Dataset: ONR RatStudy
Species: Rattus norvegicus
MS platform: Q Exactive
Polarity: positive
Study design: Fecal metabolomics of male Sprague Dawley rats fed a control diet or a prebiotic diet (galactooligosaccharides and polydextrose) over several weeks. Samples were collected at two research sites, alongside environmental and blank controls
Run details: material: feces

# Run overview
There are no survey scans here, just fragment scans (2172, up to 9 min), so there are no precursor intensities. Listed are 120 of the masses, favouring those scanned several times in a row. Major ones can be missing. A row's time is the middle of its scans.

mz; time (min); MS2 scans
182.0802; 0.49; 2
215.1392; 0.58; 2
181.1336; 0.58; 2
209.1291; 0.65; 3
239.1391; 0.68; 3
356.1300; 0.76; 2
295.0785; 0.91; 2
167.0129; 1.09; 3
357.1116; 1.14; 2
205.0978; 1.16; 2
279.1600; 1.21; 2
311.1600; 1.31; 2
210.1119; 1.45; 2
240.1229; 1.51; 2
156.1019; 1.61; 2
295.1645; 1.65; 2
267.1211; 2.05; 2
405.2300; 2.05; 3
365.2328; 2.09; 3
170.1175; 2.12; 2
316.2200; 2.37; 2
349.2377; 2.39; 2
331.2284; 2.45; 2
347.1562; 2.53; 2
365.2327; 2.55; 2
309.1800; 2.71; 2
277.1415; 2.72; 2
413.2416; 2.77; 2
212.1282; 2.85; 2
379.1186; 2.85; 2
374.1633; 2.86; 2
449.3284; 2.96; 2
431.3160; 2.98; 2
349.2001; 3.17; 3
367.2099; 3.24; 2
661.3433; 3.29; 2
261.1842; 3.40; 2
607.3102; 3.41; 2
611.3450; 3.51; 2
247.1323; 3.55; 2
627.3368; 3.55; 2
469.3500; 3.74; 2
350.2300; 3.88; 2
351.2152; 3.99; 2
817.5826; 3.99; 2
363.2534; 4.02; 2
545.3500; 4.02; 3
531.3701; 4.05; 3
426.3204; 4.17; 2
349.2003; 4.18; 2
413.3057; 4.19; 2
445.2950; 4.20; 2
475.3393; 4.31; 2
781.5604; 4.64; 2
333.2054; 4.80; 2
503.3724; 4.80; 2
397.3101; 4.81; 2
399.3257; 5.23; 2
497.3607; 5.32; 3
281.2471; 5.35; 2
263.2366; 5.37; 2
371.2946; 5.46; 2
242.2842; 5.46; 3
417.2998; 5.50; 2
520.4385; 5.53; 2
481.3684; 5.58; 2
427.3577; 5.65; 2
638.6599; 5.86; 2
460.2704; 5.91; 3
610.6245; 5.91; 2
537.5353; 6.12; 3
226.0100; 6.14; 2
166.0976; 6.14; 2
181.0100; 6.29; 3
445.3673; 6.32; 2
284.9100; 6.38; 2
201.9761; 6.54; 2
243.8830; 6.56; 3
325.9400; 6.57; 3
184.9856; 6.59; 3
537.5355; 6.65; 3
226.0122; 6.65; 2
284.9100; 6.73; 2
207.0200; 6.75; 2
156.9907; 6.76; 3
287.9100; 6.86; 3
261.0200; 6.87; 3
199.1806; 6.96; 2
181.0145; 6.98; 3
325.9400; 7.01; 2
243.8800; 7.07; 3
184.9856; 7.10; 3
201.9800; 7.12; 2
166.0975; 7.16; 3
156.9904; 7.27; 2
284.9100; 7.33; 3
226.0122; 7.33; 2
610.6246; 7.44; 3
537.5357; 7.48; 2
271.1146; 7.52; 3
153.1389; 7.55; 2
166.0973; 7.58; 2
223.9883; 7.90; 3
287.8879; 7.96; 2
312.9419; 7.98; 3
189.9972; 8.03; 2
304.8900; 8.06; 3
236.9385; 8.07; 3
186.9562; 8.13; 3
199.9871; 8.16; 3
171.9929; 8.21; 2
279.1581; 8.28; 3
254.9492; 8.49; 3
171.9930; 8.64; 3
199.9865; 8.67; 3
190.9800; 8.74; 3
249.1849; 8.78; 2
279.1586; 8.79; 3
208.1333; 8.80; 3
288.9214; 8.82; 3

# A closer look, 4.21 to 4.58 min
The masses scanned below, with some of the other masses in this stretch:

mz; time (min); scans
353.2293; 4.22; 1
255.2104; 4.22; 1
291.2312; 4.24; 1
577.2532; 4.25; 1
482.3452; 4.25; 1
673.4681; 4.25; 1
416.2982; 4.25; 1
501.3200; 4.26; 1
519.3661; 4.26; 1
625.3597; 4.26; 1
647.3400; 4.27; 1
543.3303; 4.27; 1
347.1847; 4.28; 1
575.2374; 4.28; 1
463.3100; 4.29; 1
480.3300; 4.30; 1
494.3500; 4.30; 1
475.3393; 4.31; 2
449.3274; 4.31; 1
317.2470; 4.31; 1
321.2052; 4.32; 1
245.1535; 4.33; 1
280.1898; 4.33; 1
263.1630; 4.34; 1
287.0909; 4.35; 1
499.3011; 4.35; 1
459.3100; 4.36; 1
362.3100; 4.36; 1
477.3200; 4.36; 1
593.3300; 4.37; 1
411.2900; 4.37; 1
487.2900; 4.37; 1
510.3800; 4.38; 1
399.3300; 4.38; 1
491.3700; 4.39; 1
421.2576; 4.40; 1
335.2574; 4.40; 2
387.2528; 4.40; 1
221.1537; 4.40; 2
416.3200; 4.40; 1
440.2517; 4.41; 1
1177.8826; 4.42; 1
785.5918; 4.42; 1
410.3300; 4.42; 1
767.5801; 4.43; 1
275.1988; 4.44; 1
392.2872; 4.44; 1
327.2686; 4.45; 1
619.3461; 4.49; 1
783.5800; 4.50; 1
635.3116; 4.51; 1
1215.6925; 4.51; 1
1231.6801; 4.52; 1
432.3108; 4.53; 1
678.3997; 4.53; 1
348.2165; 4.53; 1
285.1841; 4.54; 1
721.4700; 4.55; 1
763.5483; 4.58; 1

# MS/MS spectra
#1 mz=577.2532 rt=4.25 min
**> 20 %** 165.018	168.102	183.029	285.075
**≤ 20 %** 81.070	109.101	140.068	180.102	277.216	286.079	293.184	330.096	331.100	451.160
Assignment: By mass alone: 109.101 C8H13+, 81.070 C6H9+. No formula scored well. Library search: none.

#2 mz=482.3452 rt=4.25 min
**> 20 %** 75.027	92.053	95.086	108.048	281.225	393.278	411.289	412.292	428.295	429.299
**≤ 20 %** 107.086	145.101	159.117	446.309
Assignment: Likely formula C27H44O6 ([M+NH4]+, ion C27H48NO6+). Estimated probability 0.86. Likely class: Steroids and steroid derivatives. This scan alone may not settle the call.
Candidates for C27H44O6 [M+NH4]+, with the chance of each: CC(CC=CC(CO)C(=O)O)C1CCC2C3C(O)CC4CC(O)CCC4(C)C3CC(O)C12C 0.19 | CC(=CCCC(C)C1CCC2C3C(O)CC4CC(O)CC(O)C4(C)C3CC(O)C12C)C(=O)O 0.03 | none of these 0.78
Assigned peaks: 429.299 C27H41O4+ (loss of 2 H2O + NH3) | 428.295 C27H40O4+• | 411.289 C27H39O3+ | 393.278 C27H37O2+ | 159.117 C12H15+ | 145.101 C11H13+ | 107.086 C8H11+ | 95.086 C7H11+

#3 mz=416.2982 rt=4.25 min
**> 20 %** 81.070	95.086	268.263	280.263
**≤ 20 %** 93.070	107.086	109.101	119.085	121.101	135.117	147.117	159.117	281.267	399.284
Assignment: By mass alone: 159.117 C12H15+, 147.117 C11H15+, 135.117 C10H15+, 119.085 C9H11+, 109.101 C8H13+, 107.086 C8H11+, 95.086 C7H11+, 93.070 C7H9+, 81.070 C6H9+. Ranked ion formulas (unconfirmed): C22H42NO6+, score 0.13; C26H42NOS+, score 0.09. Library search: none.

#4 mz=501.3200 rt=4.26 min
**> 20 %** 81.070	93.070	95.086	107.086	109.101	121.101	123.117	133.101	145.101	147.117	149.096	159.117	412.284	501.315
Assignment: Ranked ion formulas (unconfirmed): C30H45O6+, score 0.79; C23H50O9P+, score 0.16. Assuming C30H45O6+: fragments: 159.117 C12H15+, 149.096 C10H13O+, 147.117 C11H15+, 145.101 C11H13+, 133.101 C10H13+, 123.117 C9H15+, 109.101 C8H13+, 107.086 C8H11+, 95.086 C7H11+, 93.070 C7H9+, 81.070 C6H9+. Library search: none.

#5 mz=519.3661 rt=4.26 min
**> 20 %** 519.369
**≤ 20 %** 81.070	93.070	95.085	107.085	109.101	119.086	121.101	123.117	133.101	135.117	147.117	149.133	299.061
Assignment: Ion formula probably C29H52NaO6+. This scan alone may not settle the call. Estimated probability 0.67.
Assigned peaks: 519.369 precursor | 149.133 C11H17+ | 147.117 C11H15+ | 135.117 C10H15+ | 133.101 C10H13+ | 123.117 C9H15+ | 119.086 C9H11+ | 109.101 C8H13+ | 107.085 C8H11+ | 95.085 C7H11+ | 93.070 C7H9+ | 81.070 C6H9+

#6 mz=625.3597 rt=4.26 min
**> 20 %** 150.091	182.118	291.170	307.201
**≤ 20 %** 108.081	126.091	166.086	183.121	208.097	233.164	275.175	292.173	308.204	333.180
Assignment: Ion formula probably C34H49N4O7+. Estimated probability 0.69.
Assigned peaks: 333.180 C18H25N2O4+ | 307.201 C17H27N2O3+ | 291.170 C16H23N2O3+ | 275.175 C16H23N2O2+ | 233.164 C14H21N2O+ | 208.097 C11H14NO3+ | 182.118 C10H16NO2+ | 166.086 C9H12NO2+ | 150.091 C9H12NO+ | 126.091 C7H12NO+ | 108.081 C7H10N+

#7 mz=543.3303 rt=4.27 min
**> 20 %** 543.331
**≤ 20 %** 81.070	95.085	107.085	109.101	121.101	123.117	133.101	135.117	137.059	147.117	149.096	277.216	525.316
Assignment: Likely formula C30H48O7 ([M+Na]+, ion C30H48NaO7+). Estimated probability 0.75.
Assigned peaks: 543.331 precursor | 525.316 C30H46NaO6+ (loss of H2O) | 277.216 C18H29O2+ | 149.096 C10H13O+ | 147.117 C11H15+ | 137.059 C8H9O2+ | 135.117 C10H15+ | 133.101 C10H13+ | 123.117 C9H15+ | 109.101 C8H13+ | 107.085 C8H11+ | 95.085 C7H11+ | 81.070 C6H9+

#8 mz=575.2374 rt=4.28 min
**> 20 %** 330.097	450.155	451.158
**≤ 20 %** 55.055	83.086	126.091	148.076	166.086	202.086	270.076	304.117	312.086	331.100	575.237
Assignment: By mass alone: 83.086 C6H11+, 55.055 C4H7+. No formula scored well. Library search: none.

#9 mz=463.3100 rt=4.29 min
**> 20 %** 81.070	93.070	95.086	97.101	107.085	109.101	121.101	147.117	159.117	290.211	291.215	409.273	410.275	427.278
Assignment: By mass alone: 159.117 C12H15+, 147.117 C11H15+, 109.101 C8H13+, 107.085 C8H11+, 97.101 C7H13+, 95.086 C7H11+, 93.070 C7H9+, 81.070 C6H9+. No formula scored well. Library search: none.

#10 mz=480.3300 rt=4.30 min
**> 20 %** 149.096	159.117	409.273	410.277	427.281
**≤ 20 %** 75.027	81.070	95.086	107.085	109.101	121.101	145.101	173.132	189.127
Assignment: Likely formula C27H42O6 ([M+NH4]+, ion C27H46NO6+). This scan alone may not settle the call. Estimated probability 0.84.
Assigned peaks: 409.273 C27H37O3+ | 189.127 C13H17O+ | 173.132 C13H17+ | 159.117 C12H15+ | 149.096 C10H13O+ | 145.101 C11H13+ | 109.101 C8H13+ | 107.085 C8H11+ | 95.086 C7H11+ | 81.070 C6H9+

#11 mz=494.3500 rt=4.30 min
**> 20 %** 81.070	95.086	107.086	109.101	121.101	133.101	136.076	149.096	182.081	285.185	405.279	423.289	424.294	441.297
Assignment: By mass alone: 133.101 C10H13+, 109.101 C8H13+, 107.086 C8H11+, 95.086 C7H11+, 81.070 C6H9+. Ranked ion formulas (unconfirmed): C28H48NO6+, score 0.12. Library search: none. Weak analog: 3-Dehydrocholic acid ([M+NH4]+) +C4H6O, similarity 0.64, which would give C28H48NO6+.

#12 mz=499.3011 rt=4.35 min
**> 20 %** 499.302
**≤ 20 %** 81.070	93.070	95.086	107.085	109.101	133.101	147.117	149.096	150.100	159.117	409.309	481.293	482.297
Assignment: Likely formula C28H44O6 ([M+Na]+, ion C28H44NaO6+). Estimated probability 0.87.
Assigned peaks: 499.302 precursor | 481.293 C28H42NaO5+ (loss of H2O) | 159.117 C12H15+ | 149.096 C10H13O+ | 147.117 C11H15+ | 133.101 C10H13+ | 109.101 C8H13+ | 107.085 C8H11+ | 95.086 C7H11+ | 93.070 C7H9+ | 81.070 C6H9+

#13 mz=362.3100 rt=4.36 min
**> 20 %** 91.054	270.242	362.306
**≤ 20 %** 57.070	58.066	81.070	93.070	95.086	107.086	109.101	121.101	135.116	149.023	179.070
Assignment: By mass alone: 135.116 C10H15+, 109.101 C8H13+, 107.086 C8H11+, 95.086 C7H11+, 93.070 C7H9+, 91.054 C7H7+, 81.070 C6H9+, 58.066 C3H8N+, 57.070 C4H9+. No formula scored well. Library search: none.

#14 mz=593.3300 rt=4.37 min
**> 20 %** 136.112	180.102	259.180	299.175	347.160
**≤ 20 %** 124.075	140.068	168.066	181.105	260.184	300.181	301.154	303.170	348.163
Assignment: [M+H]+ of C33H44N4O6; best candidate, uncertain: Urobilinogen, CCC1=C(C)C(Cc2[nH]c(Cc3[nH]c(CC4NC(=O)C(C)=C4CC)c(C)c3CCC(=O)O)c(CCC(=O)O)c2C)NC1=O. Estimated probability 0.61. Likely class: Tetrapyrroles and derivatives.
Candidates for C33H44N4O6 [M+H]+, with the chance of each: Urobilinogen, CCC1=C(C)C(Cc2[nH]c(Cc3[nH]c(CC4NC(=O)C(C)=C4CC)c(C)c3CCC(=O)O)c(CCC(=O)O)c2C)NC1=O 0.61 | CCC1=C(C)C(Cc2[nH]c(Cc3[nH]c(CC4NC(=O)C(CC)=C4C)c(C)c3CCC(=O)O)c(CCC(=O)O)c2C)NC1=O 0.08 | none of these 0.31
Assigned peaks: 347.160 C18H23N2O5+ | 303.170 C17H23N2O3+ | 301.154 C17H21N2O3+ | 299.175 C18H23N2O2+ | 259.180 C16H23N2O+ | 180.102 C10H14NO2+ | 168.066 C8H10NO3+ | 136.112 C9H14N+ | 124.075 C7H10NO+

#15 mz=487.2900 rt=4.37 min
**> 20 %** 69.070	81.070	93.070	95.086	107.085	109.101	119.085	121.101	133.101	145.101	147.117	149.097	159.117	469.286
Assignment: Ranked ion formulas (unconfirmed): C25H43O9+, score 0.50. Assuming C25H43O9+: assigned ions: 159.117 C12H15+, 149.097 C10H13O+, 147.117 C11H15+, 145.101 C11H13+, 133.101 C10H13+, 119.085 C9H11+, 109.101 C8H13+, 107.085 C8H11+, 95.086 C7H11+, 93.070 C7H9+, 81.070 C6H9+, 69.070 C5H9+. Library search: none.

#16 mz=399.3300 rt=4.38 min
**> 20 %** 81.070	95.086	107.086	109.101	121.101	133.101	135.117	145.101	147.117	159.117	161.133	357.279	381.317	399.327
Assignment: By mass alone: 161.133 C12H17+, 159.117 C12H15+, 147.117 C11H15+, 145.101 C11H13+, 135.117 C10H15+, 133.101 C10H13+, 109.101 C8H13+, 107.086 C8H11+, 95.086 C7H11+, 81.070 C6H9+. Ranked ion formulas (unconfirmed): C24H47O2S+, score 0.19. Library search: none.

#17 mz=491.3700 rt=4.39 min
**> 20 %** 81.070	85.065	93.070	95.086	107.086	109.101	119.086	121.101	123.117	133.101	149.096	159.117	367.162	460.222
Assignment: Likely formula C30H50O5 ([M+H]+, ion C30H51O5+). Estimated probability 0.72.
Assigned peaks: 159.117 C12H15+ | 149.096 C10H13O+ | 133.101 C10H13+ | 123.117 C9H15+ | 119.086 C9H11+ | 109.101 C8H13+ | 107.086 C8H11+ | 95.086 C7H11+ | 93.070 C7H9+ | 85.065 C5H9O+ | 81.070 C6H9+

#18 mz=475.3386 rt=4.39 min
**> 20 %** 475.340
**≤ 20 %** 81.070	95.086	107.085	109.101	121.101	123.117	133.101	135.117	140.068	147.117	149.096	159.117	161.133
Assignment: Ion formula probably C29H47O5+. Estimated probability 0.76.
Assigned peaks: 475.340 precursor | 161.133 C12H17+ | 159.117 C12H15+ | 149.096 C10H13O+ | 147.117 C11H15+ | 135.117 C10H15+ | 133.101 C10H13+ | 123.117 C9H15+ | 109.101 C8H13+ | 107.085 C8H11+ | 95.086 C7H11+ | 81.070 C6H9+

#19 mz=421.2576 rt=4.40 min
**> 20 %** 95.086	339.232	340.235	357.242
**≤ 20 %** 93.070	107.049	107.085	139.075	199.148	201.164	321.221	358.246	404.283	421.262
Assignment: Likely formula C24H36O6 ([M+H]+, ion C24H37O6+). Estimated probability 0.87. Likely class: Steroids and steroid derivatives.
Assigned peaks: 421.262 precursor | 357.242 C23H33O3+ (loss of CH2O2 + H2O) | 339.232 C23H31O2+ | 321.221 C23H29O+ | 201.164 C15H21+ | 199.148 C15H19+ | 139.075 C8H11O2+ | 107.085 C8H11+ | 107.049 C7H7O+ | 95.086 C7H11+ | 93.070 C7H9+

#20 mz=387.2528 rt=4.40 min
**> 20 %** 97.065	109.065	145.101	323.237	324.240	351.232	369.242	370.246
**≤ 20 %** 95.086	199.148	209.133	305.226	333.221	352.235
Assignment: Tentatively 3,12-Dioxochol-4-en-24-oic Acid, CC(CCC(=O)O)C1CCC2C3CCC4=CC(=O)CCC4(C)C3CC(=O)C12C or a related isomer (C24H34O4, [M+H]+). Estimated probability 0.50. Likely class: Steroids and steroid derivatives.
Candidates for C24H34O4 [M+H]+, with the chance of each: 3,12-Dioxochol-4-en-24-oic Acid, CC(CCC(=O)O)C1CCC2C3CCC4=CC(=O)CCC4(C)C3CC(=O)C12C 0.40 | CC12CCC(=O)C=C1CCC1C2CCC2(C)C1C1CCC1C2(O)CCC(=O)O 0.03 | none of these 0.57
Assigned peaks: 369.242 C24H33O3+ (loss of H2O) | 351.232 C24H31O2+ (loss of 2 H2O) | 333.221 C24H29O+ (loss of 3 H2O) | 323.237 C23H31O+ (loss of CH2O2 + H2O) | 305.226 C23H29+ | 209.133 C16H17+ | 199.148 C15H19+ | 145.101 C11H13+ | 109.065 C7H9O+ | 97.065 C6H9O+ | 95.086 C7H11+

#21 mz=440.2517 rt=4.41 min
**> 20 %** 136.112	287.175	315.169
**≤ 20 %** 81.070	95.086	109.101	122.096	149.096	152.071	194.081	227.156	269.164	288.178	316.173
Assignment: By mass alone: 136.112 C9H14N+, 122.096 C8H12N+, 109.101 C8H13+, 95.086 C7H11+. No formula scored well. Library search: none.

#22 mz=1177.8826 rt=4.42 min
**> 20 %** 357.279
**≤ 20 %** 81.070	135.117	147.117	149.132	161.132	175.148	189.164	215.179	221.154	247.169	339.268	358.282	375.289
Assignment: By mass alone: 161.132 C12H17+, 149.132 C11H17+, 147.117 C11H15+, 135.117 C10H15+, 81.070 C6H9+. No formula scored well. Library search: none.

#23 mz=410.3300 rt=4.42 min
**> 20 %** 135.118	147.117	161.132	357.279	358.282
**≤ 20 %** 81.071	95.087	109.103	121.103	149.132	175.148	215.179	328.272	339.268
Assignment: [M+NH4]+ of C24H40O4; probably Deoxycholic acid, CC(CCC(=O)O)C1CCC2C3CCC4CC(O)CCC4(C)C3CC(O)C12C or a near isomer. Estimated probability 0.84. Likely class: Steroids and steroid derivatives.
Candidates for C24H40O4 [M+NH4]+, with the chance of each: Deoxycholic acid, CC(CCC(=O)O)C1CCC2C3CCC4CC(O)CCC4(C)C3CC(O)C12C 0.41 | Hyodeoxycholic acid, CC(CCC(=O)O)C1CCC2C3CC(O)C4CC(O)CCC4(C)C3CCC12C 0.08 | ChenoDeoxyCholic acid, CC(CCC(=O)O)C1CCC2C3C(O)CC4CC(O)CCC4(C)C3CCC12C 0.08 | CC(CCC(=O)O)C1CCC2C3CCC4CC(O)CCC4(C)C3C(O)CC12C 0.04 | 11beta,12beta-Dihydroxy-5beta-cholan-24-oic Acid, CC(CCC(=O)O)C1CCC2C3CCC4CCCCC4(C)C3C(O)C(O)C12C 0.04 | none of these 0.35
Assigned peaks: 357.279 C24H37O2+ (loss of 2 H2O + NH3) | 339.268 C24H35O+ | 215.179 C16H23+ | 175.148 C13H19+ | 161.132 C12H17+ | 149.132 C11H17+ | 147.117 C11H15+

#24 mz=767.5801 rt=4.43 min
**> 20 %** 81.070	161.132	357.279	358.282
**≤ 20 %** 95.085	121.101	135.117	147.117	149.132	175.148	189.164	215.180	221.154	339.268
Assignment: Tentatively CC(CCC(=O)OC1CCC2(C)C(CCC3C2CC(O)C2(C)C(C(C)CCC(=O)O)CCC32)C1)C1CCC2C3CCC4CC(O)CCC4(C)C3CC(O)C12C or a related isomer (C48H78O7, [M+H]+). Estimated probability 0.51. Likely class: Steroids and steroid derivatives.
Assigned peaks: 357.279 C24H37O2+ | 339.268 C24H35O+ | 221.154 C14H21O2+ | 215.180 C16H23+ | 189.164 C14H21+ | 175.148 C13H19+ | 161.132 C12H17+ | 149.132 C11H17+ | 147.117 C11H15+ | 135.117 C10H15+ | 95.085 C7H11+ | 81.070 C6H9+

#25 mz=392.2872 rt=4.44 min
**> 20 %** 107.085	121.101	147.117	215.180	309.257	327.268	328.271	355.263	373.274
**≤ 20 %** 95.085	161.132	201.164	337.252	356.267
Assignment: Likely formula C24H38O4 ([M+H]+, ion C24H39O4+). Estimated probability 0.71. Likely class: Steroids and steroid derivatives. What was isolated is the M+1 isotope of that ion.

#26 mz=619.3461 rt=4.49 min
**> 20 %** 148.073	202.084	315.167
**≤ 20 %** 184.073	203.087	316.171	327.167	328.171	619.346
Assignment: Likely Stercobilinogen, CCC1C(=O)NC(Cc2[nH]c(Cc3[nH]c(CC4NC(=O)C(C)C4CC)c(C)c3CCC(=O)O)c(CCC(=O)O)c2C)C1C (C33H48N4O6, [M+Na]+). Estimated probability 0.77.
Candidates for C33H48N4O6 [M+Na]+, with the chance of each: Stercobilinogen, CCC1C(=O)NC(Cc2[nH]c(Cc3[nH]c(CC4NC(=O)C(C)C4CC)c(C)c3CCC(=O)O)c(CCC(=O)O)c2C)C1C 0.77 | none of these 0.23
Assigned peaks: 619.346 precursor | 148.073 C7H11NNaO+

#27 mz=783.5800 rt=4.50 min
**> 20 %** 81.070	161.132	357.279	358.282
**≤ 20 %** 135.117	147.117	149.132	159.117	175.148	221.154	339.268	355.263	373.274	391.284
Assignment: Ion formula probably C48H79O8+. Estimated probability 0.58.
Candidates for C48H78O8 [M+H]+, with the chance of each: CC(CCC(=O)O)C1CCC2C3C(O)CC4CC(OC(=O)CCC(C)C5CCC6C7C(O)CC8CC(O)CCC8(C)C7CC(O)C56C)CCC4(C)C3CCC12C 0.08 | CC(CCC(=O)OC1CCC2(C)C(C1)CC(O)C1C2CC(O)C2(C)C(C(C)CCC(=O)O)CCC12)C1CCC2C3CCC4CC(O)CCC4(C)C3CC(O)C12C 0.03 | none of these 0.89
Assigned peaks: 391.284 C24H39O4+ | 373.274 C24H37O3+ | 357.279 C24H37O2+ | 355.263 C24H35O2+ | 339.268 C24H35O+ | 221.154 C14H21O2+ | 175.148 C13H19+ | 161.132 C12H17+ | 159.117 C12H15+ | 149.132 C11H17+ | 147.117 C11H15+ | 135.117 C10H15+ | 81.070 C6H9+

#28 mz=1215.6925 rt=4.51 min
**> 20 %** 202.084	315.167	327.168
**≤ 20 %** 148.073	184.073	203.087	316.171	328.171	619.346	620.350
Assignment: Ion formula probably C66H96N8NaO12+. Estimated probability 0.88. Likely class: Tetrapyrroles and derivatives.
Assigned peaks: 148.073 C7H11NNaO+

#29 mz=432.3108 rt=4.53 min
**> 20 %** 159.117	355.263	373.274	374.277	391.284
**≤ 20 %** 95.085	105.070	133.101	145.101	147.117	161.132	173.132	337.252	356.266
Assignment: Ion formula probably C26H42NO4+. Another ion of the same compound would help confirm this. Estimated probability 0.89.
Assigned peaks: 391.284 C24H39O4+ (loss of C2H3N) | 373.274 C24H37O3+ (loss of C2H5NO) | 355.263 C24H35O2+ (loss of C2H7NO2) | 337.252 C24H33O+ | 173.132 C13H17+ | 161.132 C12H17+ | 159.117 C12H15+ | 147.117 C11H15+ | 145.101 C11H13+ | 133.101 C10H13+ | 105.070 C8H9+ | 95.085 C7H11+

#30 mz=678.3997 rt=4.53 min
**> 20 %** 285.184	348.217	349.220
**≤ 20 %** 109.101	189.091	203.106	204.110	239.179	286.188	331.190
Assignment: Ion formula probably C40H56NO8+. Another ion of the same compound would help confirm this. Estimated probability 0.66.
Assigned peaks: 348.217 C20H30NO4+ | 285.184 C19H25O2+ | 203.106 C13H15O2+ | 109.101 C8H13+

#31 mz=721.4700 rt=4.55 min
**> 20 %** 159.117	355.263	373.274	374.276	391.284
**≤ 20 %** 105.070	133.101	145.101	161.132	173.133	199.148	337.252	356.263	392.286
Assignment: By mass alone: 173.133 C13H17+, 161.132 C12H17+, 159.117 C12H15+, 133.101 C10H13+, 105.070 C8H9+. No formula scored well. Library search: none.

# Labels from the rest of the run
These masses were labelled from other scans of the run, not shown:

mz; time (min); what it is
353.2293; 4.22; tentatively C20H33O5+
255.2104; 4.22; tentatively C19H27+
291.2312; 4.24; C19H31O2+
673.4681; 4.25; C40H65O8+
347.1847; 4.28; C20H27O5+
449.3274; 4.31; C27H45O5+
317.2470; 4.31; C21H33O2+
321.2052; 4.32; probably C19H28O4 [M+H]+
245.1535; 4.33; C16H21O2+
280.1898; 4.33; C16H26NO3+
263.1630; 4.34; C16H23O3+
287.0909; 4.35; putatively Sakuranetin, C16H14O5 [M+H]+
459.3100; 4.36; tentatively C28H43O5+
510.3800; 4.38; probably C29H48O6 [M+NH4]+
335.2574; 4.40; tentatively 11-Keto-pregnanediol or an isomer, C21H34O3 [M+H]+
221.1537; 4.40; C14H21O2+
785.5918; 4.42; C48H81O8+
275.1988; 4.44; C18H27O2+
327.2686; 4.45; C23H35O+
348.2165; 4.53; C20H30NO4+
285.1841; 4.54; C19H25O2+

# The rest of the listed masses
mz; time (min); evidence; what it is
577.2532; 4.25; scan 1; unknown
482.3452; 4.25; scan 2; probably C27H44O6 [M+NH4]+
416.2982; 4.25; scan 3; unknown
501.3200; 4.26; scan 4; unknown
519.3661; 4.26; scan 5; tentatively C29H52NaO6+
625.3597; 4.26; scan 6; tentatively C34H49N4O7+
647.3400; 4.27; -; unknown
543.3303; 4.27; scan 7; probably C30H48O7 [M+Na]+
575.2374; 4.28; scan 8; unknown
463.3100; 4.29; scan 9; unknown
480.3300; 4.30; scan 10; probably C27H42O6 [M+NH4]+
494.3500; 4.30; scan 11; unknown
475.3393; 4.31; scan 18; tentatively C29H47O5+
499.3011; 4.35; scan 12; probably C28H44O6 [M+Na]+
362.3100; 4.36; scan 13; unknown
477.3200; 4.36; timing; probably [M+H]+ of the molecule that gives 499.3011 (C28H44O6)
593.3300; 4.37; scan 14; tentatively Urobilinogen, C33H44N4O6 [M+H]+
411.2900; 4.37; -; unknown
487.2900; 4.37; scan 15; unknown
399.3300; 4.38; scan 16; unknown
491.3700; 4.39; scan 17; probably C30H50O5 [M+H]+
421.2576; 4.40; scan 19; probably C24H36O6 [M+H]+
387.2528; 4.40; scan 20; tentatively 3,12-Dioxochol-4-en-24-oic Acid or an isomer, C24H34O4 [M+H]+
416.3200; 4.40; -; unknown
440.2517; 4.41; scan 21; unknown
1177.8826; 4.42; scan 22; unknown
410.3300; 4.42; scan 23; likely Deoxycholic acid or an isomer, C24H40O4 [M+NH4]+
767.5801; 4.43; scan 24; tentatively CC(CCC(=O)OC1CCC2(C)C(CCC3C2CC(O)C2(C)C(C(C)CCC(=O)O)CCC32)C1)C1CCC2C3CCC4CC(O)CCC4(C)C3CC(O)C12C or an isomer, C48H78O7 [M+H]+
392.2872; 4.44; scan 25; perhaps an isotope peak of C24H39O4+
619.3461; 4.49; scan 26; likely Stercobilinogen, C33H48N4O6 [M+Na]+
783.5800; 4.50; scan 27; tentatively C48H79O8+
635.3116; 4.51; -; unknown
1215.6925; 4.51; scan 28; tentatively C66H96N8NaO12+
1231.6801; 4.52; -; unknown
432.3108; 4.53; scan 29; tentatively C26H42NO4+
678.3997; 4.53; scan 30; tentatively C40H56NO8+
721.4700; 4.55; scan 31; unknown
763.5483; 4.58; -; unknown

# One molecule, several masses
- At 4.35 min, 2 masses probably come from one molecule, C28H44O6: 499.3011 [M+Na]+ and 477.3200 [M+H]+.